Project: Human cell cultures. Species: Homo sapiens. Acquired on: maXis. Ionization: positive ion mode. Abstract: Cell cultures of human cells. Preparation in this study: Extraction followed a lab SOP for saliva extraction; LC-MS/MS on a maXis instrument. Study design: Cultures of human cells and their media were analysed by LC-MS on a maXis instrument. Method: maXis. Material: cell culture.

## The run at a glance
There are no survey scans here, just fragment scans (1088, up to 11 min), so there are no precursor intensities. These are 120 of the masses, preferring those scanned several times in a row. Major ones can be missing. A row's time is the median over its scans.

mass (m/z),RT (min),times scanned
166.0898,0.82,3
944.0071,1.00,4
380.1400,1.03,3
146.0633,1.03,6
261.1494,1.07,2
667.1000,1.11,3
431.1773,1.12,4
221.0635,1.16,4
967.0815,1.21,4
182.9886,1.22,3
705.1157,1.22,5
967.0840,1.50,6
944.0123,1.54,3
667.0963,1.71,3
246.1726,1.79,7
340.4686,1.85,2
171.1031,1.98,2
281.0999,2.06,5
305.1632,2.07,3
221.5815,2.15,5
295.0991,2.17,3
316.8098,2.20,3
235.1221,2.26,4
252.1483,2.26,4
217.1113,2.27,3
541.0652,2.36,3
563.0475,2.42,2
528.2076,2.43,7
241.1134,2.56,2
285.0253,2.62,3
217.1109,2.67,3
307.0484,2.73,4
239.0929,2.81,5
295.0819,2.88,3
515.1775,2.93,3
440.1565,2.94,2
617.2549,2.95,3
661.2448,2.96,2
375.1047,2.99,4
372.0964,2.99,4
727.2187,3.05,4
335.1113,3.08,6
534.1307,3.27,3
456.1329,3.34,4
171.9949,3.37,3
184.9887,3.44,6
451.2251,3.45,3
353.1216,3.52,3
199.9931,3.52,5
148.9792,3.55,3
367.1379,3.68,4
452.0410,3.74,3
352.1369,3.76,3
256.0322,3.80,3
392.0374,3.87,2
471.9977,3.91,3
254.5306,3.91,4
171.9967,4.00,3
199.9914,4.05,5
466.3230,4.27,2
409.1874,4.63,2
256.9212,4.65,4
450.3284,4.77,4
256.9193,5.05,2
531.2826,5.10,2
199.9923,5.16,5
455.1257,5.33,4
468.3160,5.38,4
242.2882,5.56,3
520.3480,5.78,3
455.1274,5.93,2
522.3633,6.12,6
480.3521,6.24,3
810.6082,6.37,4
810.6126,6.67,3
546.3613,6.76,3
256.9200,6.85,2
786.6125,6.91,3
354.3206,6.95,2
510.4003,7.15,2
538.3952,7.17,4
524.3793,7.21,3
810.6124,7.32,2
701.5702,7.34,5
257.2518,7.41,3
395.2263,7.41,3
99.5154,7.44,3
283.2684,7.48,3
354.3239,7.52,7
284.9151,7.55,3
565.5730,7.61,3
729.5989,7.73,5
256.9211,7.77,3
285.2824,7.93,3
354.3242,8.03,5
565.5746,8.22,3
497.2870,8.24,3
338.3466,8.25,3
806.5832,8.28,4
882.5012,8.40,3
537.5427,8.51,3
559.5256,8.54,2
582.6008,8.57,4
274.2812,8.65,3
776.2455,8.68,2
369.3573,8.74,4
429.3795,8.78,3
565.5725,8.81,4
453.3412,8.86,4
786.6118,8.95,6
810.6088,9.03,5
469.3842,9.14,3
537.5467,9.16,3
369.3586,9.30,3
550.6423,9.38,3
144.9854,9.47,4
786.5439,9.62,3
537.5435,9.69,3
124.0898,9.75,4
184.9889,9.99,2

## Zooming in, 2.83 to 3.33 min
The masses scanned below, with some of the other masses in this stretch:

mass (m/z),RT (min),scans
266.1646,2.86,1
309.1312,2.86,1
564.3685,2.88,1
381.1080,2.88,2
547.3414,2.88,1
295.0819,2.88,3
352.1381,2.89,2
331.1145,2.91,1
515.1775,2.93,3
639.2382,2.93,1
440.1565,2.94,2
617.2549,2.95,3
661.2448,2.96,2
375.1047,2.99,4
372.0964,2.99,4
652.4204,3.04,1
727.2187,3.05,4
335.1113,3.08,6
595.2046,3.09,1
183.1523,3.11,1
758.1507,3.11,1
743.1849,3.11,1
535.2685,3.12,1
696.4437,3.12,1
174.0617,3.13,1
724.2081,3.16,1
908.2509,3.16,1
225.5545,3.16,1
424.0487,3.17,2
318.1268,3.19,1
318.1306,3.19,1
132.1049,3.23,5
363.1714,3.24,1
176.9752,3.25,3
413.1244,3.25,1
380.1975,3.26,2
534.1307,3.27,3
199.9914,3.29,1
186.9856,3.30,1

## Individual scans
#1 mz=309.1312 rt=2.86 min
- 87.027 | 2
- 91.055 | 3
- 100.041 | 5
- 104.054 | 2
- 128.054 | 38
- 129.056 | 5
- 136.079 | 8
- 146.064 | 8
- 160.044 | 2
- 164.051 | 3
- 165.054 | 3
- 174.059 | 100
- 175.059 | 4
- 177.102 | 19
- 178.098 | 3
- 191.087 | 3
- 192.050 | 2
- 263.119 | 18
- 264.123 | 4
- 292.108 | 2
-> Likely benzylpenilloic acid, CC1(C)SC(CNC(=O)Cc2ccccc2)NC1C(=O)O (C15H20N2O3S, [M+H]+). Class: Carboxylic acids and derivatives.
Peak formulas, by exact mass:
- 177.102: C10H13N2O+
- 174.059: C7H12NO2S+ (piece *CC1NC(C(=O)O)C(C)(C)S1)
- 146.064: C6H12NOS+
- 136.079: C5H14NOS+
- 128.054: C6H10NS+
- 100.041: C4H6NO2+
Possible structures for C15H20N2O3S [M+H]+ (probability):
- benzylpenilloic acid, CC1(C)SC(CNC(=O)Cc2ccccc2)NC1C(=O)O: 76%
- not listed: 24%

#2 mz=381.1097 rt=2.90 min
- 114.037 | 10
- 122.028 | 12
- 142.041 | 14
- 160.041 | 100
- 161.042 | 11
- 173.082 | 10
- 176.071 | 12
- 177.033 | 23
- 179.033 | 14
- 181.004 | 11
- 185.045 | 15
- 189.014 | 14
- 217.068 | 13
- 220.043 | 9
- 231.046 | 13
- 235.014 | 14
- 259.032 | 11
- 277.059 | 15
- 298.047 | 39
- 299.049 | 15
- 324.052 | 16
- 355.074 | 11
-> Tentative formulas, best first: C12H21N4O8S+, score 0.09.

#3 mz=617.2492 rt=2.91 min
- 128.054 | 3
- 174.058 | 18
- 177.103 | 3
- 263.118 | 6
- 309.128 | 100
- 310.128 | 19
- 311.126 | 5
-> Ion formula C30H41N4O6S2+; adduct and structure open. Class: Carboxylic acids and derivatives.

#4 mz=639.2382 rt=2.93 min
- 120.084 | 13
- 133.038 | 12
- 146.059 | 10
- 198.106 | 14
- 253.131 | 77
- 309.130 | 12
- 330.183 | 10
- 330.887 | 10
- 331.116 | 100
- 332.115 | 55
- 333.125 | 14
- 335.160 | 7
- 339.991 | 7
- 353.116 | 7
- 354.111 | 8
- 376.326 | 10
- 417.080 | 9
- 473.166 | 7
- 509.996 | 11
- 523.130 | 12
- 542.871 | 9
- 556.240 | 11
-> Comes out with scan 1, and the two masses fit one molecule, C15H20N2O3S, as [M+H]+ there and [2M+Na]+ here. So this ion is probably C30H40N4NaO6S2+.
Peak formulas, by exact mass:
- 120.084: C5H14NS+

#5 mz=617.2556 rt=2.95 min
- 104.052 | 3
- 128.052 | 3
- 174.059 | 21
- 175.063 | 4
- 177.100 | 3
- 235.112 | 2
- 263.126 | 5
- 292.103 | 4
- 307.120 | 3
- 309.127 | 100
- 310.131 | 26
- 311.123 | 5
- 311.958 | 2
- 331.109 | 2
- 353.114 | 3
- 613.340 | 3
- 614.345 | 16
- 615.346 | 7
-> Ion formula C30H41N4O6S2+; adduct and structure open. Class: Carboxylic acids and derivatives.
Peak formulas, by exact mass:
- 174.059: C7H12NO2S+

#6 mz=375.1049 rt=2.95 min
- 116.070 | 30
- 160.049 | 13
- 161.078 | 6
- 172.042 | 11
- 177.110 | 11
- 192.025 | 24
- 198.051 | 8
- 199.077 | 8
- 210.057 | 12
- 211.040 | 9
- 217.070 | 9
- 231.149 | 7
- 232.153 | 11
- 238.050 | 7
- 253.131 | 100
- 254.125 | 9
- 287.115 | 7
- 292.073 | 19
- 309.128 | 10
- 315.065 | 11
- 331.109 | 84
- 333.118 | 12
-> Best ion formula, uncertain: C16H20N2NaO5S+. A better scan would help confirm this.
Peak formulas, by exact mass:
- 331.109: C15H20N2NaO3S+
- 315.065: C15H16NaO4S+
- 253.131: C14H18N2NaO+
- 217.070: C13H13OS+
- 116.070: C5H10NO2+
Possible structures for C16H20N2O5S [M+Na]+ (probability):
- Benzylpenicilloic acid, CC1(C)SC(C(NC(=O)Cc2ccccc2)C(=O)O)NC1C(=O)O: 34%
- CC(C)(S)C(NC=C(NC(=O)Cc1ccccc1)C(=O)O)C(=O)O: 6%
- CC1(C)C(C(=O)O)N2C(=O)C(NC(=O)Cc3ccccc3)C2[SH]1O: 3%
- not listed: 57%

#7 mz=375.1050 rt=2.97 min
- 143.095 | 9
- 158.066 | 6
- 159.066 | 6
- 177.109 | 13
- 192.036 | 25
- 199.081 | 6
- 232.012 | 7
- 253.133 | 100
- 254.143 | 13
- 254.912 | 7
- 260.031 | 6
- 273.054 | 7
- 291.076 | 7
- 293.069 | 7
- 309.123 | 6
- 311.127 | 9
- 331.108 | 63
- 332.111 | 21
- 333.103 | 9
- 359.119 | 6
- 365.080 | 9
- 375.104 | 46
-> C16H20N2NaO5S+; most likely C16H20N2O5S as [M+Na]+. No structure assigned. A better scan would help confirm this.
Peak formulas, by exact mass:
- 375.104: C16H20N2NaO5S+ (precursor)
- 331.108: C15H20N2NaO3S+
- 309.123: C16H18N2NaO3+
- 253.133: C14H18N2NaO+
- 199.081: C10H15O2S+
- 159.066: C7H11O4+
Possible structures for C16H20N2O5S [M+Na]+ (probability):
- Benzylpenicilloic acid, CC1(C)SC(C(NC(=O)Cc2ccccc2)C(=O)O)NC1C(=O)O: 34%
- CC(C)(S)C(NC=C(NC(=O)Cc1ccccc1)C(=O)O)C(=O)O: 6%
- CC1(C)C(C(=O)O)N2C(=O)C(NC(=O)Cc3ccccc3)C2[SH]1O: 3%
- not listed: 57%

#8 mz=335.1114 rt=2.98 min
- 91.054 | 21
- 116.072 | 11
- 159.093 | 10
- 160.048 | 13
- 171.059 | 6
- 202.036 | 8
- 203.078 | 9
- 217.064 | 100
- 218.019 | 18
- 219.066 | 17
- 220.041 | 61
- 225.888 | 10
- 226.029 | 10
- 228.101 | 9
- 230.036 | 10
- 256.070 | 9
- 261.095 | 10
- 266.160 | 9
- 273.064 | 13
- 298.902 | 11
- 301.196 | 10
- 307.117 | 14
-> Tentatively Penicillin G, CC1(C)SC2C(NC(=O)Cc3ccccc3)C(=O)N2C1C(=O)O or a related isomer (C16H18N2O4S, [M+H]+).
Peak formulas, by exact mass:
- 261.095: C15H17O2S+
- 228.101: C14H14NO2+
- 171.059: C7H11N2OS+
- 159.093: C10H11N2+
- 116.072: C5H10NO2+
- 91.054: C7H7+
Possible structures for C16H18N2O4S [M+H]+ (probability):
- Penicillin G, CC1(C)SC2C(NC(=O)Cc3ccccc3)C(=O)N2C1C(=O)O: 39%
- not listed: 61%

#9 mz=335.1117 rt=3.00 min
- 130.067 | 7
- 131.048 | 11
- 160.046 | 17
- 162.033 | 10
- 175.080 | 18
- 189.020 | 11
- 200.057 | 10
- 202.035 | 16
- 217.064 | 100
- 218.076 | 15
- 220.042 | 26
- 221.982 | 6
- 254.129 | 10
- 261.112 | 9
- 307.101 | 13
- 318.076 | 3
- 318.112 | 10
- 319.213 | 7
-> Likely Penicillin G, CC1(C)SC2C(NC(=O)Cc3ccccc3)C(=O)N2C1C(=O)O or a close isomer (C16H18N2O4S, [M+H]+). A better scan would help confirm this.
Peak formulas, by exact mass:
- 261.112: C15H17O4+
- 202.035: C11H8NOS+
- 175.080: C8H15O2S+
- 130.067: C9H8N+
Possible structures for C16H18N2O4S [M+H]+ (probability):
- Penicillin G, CC1(C)SC2C(NC(=O)Cc3ccccc3)C(=O)N2C1C(=O)O: 28%
- not listed: 72%

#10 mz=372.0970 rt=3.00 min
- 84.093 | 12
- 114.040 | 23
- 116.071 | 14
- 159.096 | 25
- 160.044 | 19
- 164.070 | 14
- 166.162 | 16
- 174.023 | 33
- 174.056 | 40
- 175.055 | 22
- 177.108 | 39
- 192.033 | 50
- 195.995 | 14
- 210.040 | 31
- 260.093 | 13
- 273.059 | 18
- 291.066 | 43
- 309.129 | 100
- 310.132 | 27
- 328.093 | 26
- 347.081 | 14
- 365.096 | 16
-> Mass differences fit C6H10O5 to 210.040, C6H12O6 to 192.033. Fragments with one fitting formula: 116.071 C5H10NO2+.

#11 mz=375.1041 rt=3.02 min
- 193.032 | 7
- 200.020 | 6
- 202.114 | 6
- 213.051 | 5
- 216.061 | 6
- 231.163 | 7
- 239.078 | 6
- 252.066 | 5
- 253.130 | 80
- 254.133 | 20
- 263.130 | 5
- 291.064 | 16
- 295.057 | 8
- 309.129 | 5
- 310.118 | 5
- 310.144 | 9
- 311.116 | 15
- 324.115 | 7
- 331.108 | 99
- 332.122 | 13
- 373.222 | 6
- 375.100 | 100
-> Best ion formula, uncertain: C16H20N2NaO5S+. A better scan would help confirm this.
Peak formulas, by exact mass:
- 375.100: C16H20N2NaO5S+ (precursor)
- 331.108: C15H20N2NaO3S+
- 263.130: C15H19O4+
- 239.078: C12H12N2NaO2+
Possible structures for C16H20N2O5S [M+Na]+ (probability):
- Benzylpenicilloic acid, CC1(C)SC(C(NC(=O)Cc2ccccc2)C(=O)O)NC1C(=O)O: 29%
- CC(C)(S)C(NC=C(NC(=O)Cc1ccccc1)C(=O)O)C(=O)O: 6%
- CC1(C)C(C(=O)O)N2C(=O)C(NC(=O)Cc3ccccc3)C2[SH]1O: 3%
- not listed: 62%

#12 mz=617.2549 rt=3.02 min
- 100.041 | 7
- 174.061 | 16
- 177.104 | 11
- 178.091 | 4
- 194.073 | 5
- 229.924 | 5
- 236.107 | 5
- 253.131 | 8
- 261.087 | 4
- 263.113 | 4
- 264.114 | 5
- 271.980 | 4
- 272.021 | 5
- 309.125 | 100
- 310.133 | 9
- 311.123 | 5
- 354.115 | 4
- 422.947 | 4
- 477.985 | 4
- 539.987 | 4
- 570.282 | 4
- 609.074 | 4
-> Best ion formula, uncertain: C30H41N4O6S2+. A better scan would help confirm this.
Peak formulas, by exact mass:
- 264.114: C16H14N3O+
- 194.073: C12H8N3+
- 178.091: C7H16NO2S+
- 177.104: C10H13N2O+
- 174.061: C7H12NO2S+
- 100.041: C4H6NO2+

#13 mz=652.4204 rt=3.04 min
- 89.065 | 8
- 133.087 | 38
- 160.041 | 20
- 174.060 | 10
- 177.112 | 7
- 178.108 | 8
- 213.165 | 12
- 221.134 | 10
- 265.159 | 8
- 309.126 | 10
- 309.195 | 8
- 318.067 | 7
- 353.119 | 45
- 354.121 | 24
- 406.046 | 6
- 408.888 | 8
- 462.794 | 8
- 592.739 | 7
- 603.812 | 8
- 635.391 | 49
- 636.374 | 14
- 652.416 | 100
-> Best ion formula, uncertain: C28H62NO15+. This spectrum alone may not be enough to confirm it.
Peak formulas, by exact mass:
- 652.416: C28H62NO15+ (precursor)
- 635.391: C28H59O15+
- 318.067: C8H16NO12+
- 265.159: C19H21O+
- 221.134: C17H17+
- 213.165: C16H21+
- 178.108: C7H16NO4+
- 177.112: C8H17O4+
- 160.041: C9H6NO2+
- 133.087: C6H13O3+

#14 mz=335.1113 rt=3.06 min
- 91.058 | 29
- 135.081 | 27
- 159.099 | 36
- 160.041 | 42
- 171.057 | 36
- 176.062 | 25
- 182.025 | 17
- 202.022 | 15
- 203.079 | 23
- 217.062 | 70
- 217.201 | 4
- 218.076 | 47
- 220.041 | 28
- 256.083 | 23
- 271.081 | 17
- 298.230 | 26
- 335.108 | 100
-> Tentatively Penicillin G, CC1(C)SC2C(NC(=O)Cc3ccccc3)C(=O)N2C1C(=O)O or a related isomer (C16H18N2O4S, [M+H]+).
Peak formulas, by exact mass:
- 335.108: C16H19N2O4S+ (precursor)
- 217.062: C11H9N2O3+
- 171.057: C10H7N2O+
- 160.041: C9H6NO2+
- 135.081: C9H11O+
- 91.058: C4H11S+
Possible structures for C16H18N2O4S [M+H]+ (probability):
- Penicillin G, CC1(C)SC2C(NC(=O)Cc3ccccc3)C(=O)N2C1C(=O)O: 39%
- CC1(C(=O)O)CSC2C(NC(=O)Cc3ccccc3)C(=O)N2C1: 4%
- not listed: 57%

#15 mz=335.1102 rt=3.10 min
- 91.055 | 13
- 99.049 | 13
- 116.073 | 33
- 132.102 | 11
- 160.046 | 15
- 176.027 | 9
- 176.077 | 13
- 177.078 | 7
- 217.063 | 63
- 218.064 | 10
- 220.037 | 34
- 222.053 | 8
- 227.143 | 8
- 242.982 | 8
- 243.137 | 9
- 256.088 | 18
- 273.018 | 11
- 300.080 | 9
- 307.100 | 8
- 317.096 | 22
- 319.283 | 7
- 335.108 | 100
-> C16H19N2O4S+; most likely C16H18N2O4S as [M+H]+. No structure assigned.
Peak formulas, by exact mass:
- 335.108: C16H19N2O4S+ (precursor)
- 317.096: C16H17N2O3S+
- 217.063: C11H9N2O3+
- 132.102: C6H14NO2+
- 116.073: C5H10NO2+
- 91.055: C7H7+
Possible structures for C16H18N2O4S [M+H]+ (probability):
- Penicillin G, CC1(C)SC2C(NC(=O)Cc3ccccc3)C(=O)N2C1C(=O)O: 35%
- CC1(C(=O)O)CSC2C(NC(=O)Cc3ccccc3)C(=O)N2C1: 4%
- not listed: 61%

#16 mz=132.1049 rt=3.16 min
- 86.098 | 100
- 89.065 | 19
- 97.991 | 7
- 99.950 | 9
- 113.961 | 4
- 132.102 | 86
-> Mass differences fit CH2O2 to 86.098. Fragments with one fitting formula: 86.098 C5H12N+. Possible markers: 86.098 (leucine or isoleucine immonium).

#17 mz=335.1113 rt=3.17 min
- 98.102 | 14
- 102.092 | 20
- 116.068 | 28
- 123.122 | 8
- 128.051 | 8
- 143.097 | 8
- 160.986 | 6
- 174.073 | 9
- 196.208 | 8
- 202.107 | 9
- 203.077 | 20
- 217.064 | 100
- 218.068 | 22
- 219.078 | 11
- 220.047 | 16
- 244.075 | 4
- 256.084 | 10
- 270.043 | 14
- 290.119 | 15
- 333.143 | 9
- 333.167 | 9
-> C16H19N2O4S+; most likely C16H18N2O4S as [M+H]+. No structure assigned. A better scan would help confirm this.
Peak formulas, by exact mass:
- 219.078: C11H11N2O3+
- 217.064: C8H13N2O3S+
- 128.051: C9H6N+
- 102.092: C5H12NO+
Possible structures for C16H18N2O4S [M+H]+ (probability):
- Penicillin G, CC1(C)SC2C(NC(=O)Cc3ccccc3)C(=O)N2C1C(=O)O: 25%
- CC1(C(=O)O)CSC2C(NC(=O)Cc3ccccc3)C(=O)N2C1: 3%
- not listed: 72%

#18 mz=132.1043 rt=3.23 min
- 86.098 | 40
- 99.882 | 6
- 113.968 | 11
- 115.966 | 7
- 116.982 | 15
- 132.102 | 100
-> C6H14NO2+; most likely C6H13NO2 as [M+H]+. No structure assigned. Class: Carboxylic acids and derivatives. A better scan would help confirm this.
Peak formulas, by exact mass:
- 132.102: C6H14NO2+ (precursor)
- 86.098: C5H12N+
Possible structures for C6H13NO2 [M+H]+ (probability):
- Leucine, CC(C)CC(N)C(=O)O: 40%
- Isoleucine, CCC(C)C(N)C(=O)O: 9%
- not listed: 51%

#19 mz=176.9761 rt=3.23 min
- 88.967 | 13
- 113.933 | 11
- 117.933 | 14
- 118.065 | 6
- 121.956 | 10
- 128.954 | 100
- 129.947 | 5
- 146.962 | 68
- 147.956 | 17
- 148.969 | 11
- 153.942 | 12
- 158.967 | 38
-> Likely inorganic or metal-containing ion.

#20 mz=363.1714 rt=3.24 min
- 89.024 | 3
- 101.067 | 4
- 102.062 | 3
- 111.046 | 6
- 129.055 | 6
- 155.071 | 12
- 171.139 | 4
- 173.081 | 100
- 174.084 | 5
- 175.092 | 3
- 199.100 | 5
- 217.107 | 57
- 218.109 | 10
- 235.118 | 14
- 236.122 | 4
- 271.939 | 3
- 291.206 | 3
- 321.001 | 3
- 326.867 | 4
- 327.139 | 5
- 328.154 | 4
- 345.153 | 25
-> Tentatively O=C(O)CCCCC(=O)OCCOCCOC(=O)CCCCC(=O)O (C16H26O9, [M+H]+). Class: Carboxylic acids and derivatives.
Peak formulas, by exact mass:
- 345.153: C16H25O8+
- 235.118: C10H19O6+
- 217.107: C10H17O5+
- 199.100: C10H15O4+
- 173.081: C8H13O4+
- 155.071: C8H11O3+
- 129.055: C6H9O3+
- 111.046: C6H7O2+
Possible structures for C16H26O9 [M+H]+ (probability):
- O=C(O)CCCCC(=O)OCCOCCOC(=O)CCCCC(=O)O: 53%
- not listed: 47%

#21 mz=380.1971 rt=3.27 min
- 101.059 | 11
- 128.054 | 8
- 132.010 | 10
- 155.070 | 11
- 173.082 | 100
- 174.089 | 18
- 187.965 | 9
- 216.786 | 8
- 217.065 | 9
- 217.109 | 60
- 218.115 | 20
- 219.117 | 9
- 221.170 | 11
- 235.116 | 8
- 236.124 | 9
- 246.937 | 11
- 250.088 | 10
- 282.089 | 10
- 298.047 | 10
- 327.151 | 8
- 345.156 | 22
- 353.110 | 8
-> Comes out with scan 20, and together they fit one molecule, C16H26O9, as [M+H]+ there and [M+NH4]+ here. Tentatively O=C(O)CCCCC(=O)OCCOCCOC(=O)CCCCC(=O)O (C16H26O9, [M+NH4]+). Class: Carboxylic acids and derivatives. A better scan would help confirm this.
Peak formulas, by exact mass:
- 345.156: C16H25O8+
- 217.109: C10H17O5+
- 173.082: C8H13O4+
- 155.070: C8H11O3+
- 101.059: C5H9O2+
Possible structures for C16H26O9 [M+NH4]+ (probability):
- O=C(O)CCCCC(=O)OCCOCCOC(=O)CCCCC(=O)O: 68%
- not listed: 32%

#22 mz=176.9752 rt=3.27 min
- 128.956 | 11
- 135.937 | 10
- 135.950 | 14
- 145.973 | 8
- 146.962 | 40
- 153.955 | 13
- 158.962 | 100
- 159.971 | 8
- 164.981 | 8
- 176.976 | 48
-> Likely inorganic or metal-containing ion.

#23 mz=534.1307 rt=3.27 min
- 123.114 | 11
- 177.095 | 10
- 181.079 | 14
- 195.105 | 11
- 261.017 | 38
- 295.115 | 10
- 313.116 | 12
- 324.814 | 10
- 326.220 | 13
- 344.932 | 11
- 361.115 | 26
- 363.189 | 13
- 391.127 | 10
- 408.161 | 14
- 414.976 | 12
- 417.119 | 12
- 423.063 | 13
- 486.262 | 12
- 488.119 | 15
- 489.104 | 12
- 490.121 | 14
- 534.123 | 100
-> Mass differences fit CH3NO to 489.104.

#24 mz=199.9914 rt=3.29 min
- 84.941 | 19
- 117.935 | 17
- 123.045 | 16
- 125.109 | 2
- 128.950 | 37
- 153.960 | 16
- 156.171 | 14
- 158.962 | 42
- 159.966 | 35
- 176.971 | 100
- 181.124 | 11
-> Likely inorganic or metal-containing ion.

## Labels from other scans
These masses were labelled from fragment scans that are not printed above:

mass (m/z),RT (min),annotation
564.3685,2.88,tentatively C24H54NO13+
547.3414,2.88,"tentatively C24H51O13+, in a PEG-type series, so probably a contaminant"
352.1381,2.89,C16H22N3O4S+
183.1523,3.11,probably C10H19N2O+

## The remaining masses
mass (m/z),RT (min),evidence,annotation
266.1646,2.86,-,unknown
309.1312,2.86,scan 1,"likely benzylpenilloic acid, C15H20N2O3S [M+H]+"
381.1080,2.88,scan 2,unknown
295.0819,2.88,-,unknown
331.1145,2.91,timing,probably [M+Na]+ of the molecule that gives 309.1312 (likely benzylpenilloic acid)
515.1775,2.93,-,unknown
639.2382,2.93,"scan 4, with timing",probably [2M+Na]+ of the molecule that gives 309.1312 (likely benzylpenilloic acid)
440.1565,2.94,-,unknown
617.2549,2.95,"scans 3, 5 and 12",C30H41N4O6S2+
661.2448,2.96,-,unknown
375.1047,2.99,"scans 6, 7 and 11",probably C16H20N2O5S [M+Na]+
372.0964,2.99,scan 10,unknown
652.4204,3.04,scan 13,tentatively C28H62NO15+
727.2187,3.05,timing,probably [2M+Na]+ of the molecule that gives 375.1047 (C16H20N2O5S)
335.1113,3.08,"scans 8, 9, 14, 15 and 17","likely Penicillin G or an isomer, C16H18N2O4S [M+H]+"
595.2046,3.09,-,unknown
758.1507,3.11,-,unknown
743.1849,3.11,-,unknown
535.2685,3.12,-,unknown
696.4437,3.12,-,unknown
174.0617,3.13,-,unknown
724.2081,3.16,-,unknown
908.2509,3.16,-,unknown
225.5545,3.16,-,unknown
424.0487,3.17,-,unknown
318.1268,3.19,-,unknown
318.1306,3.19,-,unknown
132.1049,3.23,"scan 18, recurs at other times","probably C6H13NO2 [M+H]+ (perhaps background, or a peak's tail)"
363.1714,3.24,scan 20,"tentatively O=C(O)CCCCC(=O)OCCOCCOC(=O)CCCCC(=O)O, C16H26O9 [M+H]+, usually a lab contaminant"
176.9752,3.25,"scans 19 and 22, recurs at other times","probably an inorganic or metal-containing ion (perhaps background, or a peak's tail)"
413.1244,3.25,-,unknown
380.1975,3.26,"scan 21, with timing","probably [M+NH4]+ of the molecule that gives 363.1714 (tentatively O=C(O)CCCCC(=O)OCCOCCOC(=O)CCCCC(=O)O), usually a lab contaminant"
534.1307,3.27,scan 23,unknown
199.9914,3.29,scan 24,probably an inorganic or metal-containing ion
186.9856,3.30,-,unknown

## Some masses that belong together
- At 2.86 min, 3 masses probably come from one molecule, likely benzylpenilloic acid (C15H20N2O3S): 309.1312 [M+H]+, 331.1145 [M+Na]+ and 639.2382 [2M+Na]+.
- At 2.99 min, 2 masses probably come from one molecule, C16H20N2O5S: 375.1047 [M+Na]+ and 727.2187 [2M+Na]+.
- At 3.24 min, 2 masses probably come from one molecule, tentatively O=C(O)CCCCC(=O)OCCOCCOC(=O)CCCCC(=O)O (C16H26O9), usually a lab contaminant: 363.1714 [M+H]+ and 380.1975 [M+NH4]+.